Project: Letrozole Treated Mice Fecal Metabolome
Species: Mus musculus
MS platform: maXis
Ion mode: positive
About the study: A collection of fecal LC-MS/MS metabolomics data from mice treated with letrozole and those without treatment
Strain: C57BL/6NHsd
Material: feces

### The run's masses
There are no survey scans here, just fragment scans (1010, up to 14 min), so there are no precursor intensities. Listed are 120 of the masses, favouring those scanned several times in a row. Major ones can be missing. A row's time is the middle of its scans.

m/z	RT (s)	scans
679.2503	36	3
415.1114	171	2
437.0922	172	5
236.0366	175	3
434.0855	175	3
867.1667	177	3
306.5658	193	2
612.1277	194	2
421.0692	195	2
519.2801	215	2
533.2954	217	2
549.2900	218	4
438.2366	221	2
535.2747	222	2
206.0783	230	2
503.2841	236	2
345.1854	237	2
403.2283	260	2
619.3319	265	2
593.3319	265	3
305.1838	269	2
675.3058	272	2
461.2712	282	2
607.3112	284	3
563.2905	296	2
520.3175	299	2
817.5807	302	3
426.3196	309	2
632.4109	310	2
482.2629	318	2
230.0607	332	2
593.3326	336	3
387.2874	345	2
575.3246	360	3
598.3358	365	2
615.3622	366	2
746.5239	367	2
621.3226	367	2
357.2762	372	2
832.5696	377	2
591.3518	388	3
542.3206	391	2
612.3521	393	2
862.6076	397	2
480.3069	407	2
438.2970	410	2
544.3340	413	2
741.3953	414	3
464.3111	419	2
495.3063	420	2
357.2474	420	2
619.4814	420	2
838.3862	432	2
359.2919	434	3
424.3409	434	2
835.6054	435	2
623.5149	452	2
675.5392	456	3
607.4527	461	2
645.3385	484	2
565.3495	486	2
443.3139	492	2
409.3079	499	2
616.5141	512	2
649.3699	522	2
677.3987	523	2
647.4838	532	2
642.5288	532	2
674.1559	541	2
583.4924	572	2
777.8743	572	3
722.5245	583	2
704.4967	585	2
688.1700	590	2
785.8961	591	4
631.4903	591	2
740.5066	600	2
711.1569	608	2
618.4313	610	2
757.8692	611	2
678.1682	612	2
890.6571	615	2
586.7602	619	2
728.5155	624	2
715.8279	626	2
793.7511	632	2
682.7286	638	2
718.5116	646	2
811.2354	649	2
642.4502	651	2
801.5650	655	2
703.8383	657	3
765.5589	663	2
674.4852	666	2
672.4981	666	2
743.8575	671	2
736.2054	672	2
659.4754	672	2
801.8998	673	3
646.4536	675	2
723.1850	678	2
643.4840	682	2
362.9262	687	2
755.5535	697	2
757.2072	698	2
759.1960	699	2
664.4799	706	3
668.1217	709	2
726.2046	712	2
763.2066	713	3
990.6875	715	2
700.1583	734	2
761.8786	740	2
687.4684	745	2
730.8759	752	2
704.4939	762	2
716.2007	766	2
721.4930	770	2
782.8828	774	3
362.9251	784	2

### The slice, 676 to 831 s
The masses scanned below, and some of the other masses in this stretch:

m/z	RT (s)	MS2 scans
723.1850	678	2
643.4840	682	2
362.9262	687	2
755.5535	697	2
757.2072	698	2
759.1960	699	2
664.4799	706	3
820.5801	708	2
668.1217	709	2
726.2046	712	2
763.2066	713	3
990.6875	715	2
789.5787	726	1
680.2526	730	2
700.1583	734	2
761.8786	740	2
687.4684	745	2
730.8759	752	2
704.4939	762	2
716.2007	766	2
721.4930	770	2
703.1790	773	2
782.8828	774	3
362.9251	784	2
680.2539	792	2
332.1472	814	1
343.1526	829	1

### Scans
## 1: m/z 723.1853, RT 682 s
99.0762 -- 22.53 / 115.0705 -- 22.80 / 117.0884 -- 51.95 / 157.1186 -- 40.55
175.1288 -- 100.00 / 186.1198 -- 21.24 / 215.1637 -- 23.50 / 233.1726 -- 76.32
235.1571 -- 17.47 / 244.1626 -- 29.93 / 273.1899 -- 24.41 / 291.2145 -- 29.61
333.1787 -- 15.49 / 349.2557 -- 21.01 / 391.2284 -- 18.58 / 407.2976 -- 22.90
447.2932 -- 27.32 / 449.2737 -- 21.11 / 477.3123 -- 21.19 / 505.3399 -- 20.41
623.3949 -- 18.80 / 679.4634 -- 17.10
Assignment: No formula scored well. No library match.

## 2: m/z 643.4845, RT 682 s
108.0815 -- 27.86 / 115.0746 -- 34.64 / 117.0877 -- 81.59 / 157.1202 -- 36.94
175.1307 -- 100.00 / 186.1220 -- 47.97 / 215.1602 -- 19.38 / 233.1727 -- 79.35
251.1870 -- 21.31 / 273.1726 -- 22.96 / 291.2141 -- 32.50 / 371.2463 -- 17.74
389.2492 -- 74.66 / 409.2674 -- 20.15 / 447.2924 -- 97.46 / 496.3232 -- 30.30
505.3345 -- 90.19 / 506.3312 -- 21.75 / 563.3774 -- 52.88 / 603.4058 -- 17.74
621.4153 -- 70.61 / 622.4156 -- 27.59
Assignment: Fragments with one fitting formula: 115.0746 C6H11O2+. No formula scored well. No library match.

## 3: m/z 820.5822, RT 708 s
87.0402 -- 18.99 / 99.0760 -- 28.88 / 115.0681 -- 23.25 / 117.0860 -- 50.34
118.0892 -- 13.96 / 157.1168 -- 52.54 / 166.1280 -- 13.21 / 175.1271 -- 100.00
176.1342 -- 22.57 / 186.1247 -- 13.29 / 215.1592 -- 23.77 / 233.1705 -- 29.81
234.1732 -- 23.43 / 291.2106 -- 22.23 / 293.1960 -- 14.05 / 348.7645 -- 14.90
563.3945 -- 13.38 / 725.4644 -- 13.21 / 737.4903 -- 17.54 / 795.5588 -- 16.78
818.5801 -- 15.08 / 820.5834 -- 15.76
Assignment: Ion formula probably C47H83NO8P+. Some main peaks are unassigned, so the spectrum may be mixed.

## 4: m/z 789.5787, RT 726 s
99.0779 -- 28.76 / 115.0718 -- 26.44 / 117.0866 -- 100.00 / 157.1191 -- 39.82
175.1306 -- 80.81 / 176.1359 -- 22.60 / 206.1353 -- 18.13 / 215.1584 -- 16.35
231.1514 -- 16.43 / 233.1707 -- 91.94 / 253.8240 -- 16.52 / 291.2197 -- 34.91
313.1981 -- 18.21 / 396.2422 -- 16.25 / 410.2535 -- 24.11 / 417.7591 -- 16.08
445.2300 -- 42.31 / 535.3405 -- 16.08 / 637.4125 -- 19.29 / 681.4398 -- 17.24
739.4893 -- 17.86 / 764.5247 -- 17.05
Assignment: No formula scored well. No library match.

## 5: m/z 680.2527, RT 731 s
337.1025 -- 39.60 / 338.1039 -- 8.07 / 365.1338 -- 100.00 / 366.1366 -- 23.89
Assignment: Ranked ion formulas (unconfirmed): C32H42NO15+, score 0.34. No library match.

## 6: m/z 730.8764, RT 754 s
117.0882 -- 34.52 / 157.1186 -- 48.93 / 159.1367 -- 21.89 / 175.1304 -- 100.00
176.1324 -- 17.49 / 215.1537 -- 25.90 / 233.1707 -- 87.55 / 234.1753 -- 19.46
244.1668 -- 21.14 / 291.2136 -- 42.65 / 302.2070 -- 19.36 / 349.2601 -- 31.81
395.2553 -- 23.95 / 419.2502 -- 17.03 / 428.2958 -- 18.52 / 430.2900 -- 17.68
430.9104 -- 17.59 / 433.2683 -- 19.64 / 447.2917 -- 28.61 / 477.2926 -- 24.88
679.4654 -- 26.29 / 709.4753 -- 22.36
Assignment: Fragments with one fitting formula: 159.1367 C9H19O2+. No formula scored well. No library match.

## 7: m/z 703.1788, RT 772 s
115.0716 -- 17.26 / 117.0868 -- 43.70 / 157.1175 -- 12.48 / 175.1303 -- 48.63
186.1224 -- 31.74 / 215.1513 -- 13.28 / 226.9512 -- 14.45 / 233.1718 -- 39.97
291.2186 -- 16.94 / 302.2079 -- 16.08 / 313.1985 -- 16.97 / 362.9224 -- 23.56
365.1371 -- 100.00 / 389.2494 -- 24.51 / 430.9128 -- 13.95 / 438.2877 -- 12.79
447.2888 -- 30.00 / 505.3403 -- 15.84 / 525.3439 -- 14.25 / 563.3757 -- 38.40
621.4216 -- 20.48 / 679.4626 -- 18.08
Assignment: No formula scored well. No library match.

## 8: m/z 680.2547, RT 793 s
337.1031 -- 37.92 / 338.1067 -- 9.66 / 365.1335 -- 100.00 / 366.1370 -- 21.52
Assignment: Ranked ion formulas (unconfirmed): C32H42NO15+, score 0.25. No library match.

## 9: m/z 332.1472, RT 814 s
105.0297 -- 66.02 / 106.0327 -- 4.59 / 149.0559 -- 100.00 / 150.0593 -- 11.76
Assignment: Ion formula probably C18H22NO5+. Another ion of the same compound would help confirm this. Some main peaks are unassigned, so the spectrum may be mixed.

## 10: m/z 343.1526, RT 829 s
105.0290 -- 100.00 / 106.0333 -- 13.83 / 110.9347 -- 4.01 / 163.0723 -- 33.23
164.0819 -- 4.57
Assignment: Ion formula C20H23O5+; adduct and structure open. Some main peaks are unassigned, so the spectrum may be mixed.

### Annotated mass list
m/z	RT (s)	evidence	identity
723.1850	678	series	probably an ethoxylated polymer, in a series 44.026 Da apart in neutral mass
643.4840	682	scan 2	unknown
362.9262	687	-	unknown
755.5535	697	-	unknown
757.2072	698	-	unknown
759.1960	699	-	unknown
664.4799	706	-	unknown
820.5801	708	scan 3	tentatively C47H83NO8P+ (the spectrum may be mixed)
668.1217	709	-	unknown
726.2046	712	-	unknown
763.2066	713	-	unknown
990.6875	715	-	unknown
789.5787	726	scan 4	unknown
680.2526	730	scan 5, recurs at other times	unknown (perhaps background, or a peak's tail)
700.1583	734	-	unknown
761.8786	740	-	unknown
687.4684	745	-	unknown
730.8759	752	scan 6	unknown
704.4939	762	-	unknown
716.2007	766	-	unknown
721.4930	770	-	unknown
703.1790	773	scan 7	unknown
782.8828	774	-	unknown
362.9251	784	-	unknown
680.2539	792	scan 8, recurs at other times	unknown (perhaps background, or a peak's tail)
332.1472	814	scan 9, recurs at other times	tentatively C18H22NO5+ (the spectrum may be mixed) (perhaps background, or a peak's tail)
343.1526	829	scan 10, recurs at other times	probably C20H23O5+ (the spectrum may be mixed) (perhaps background, or a peak's tail)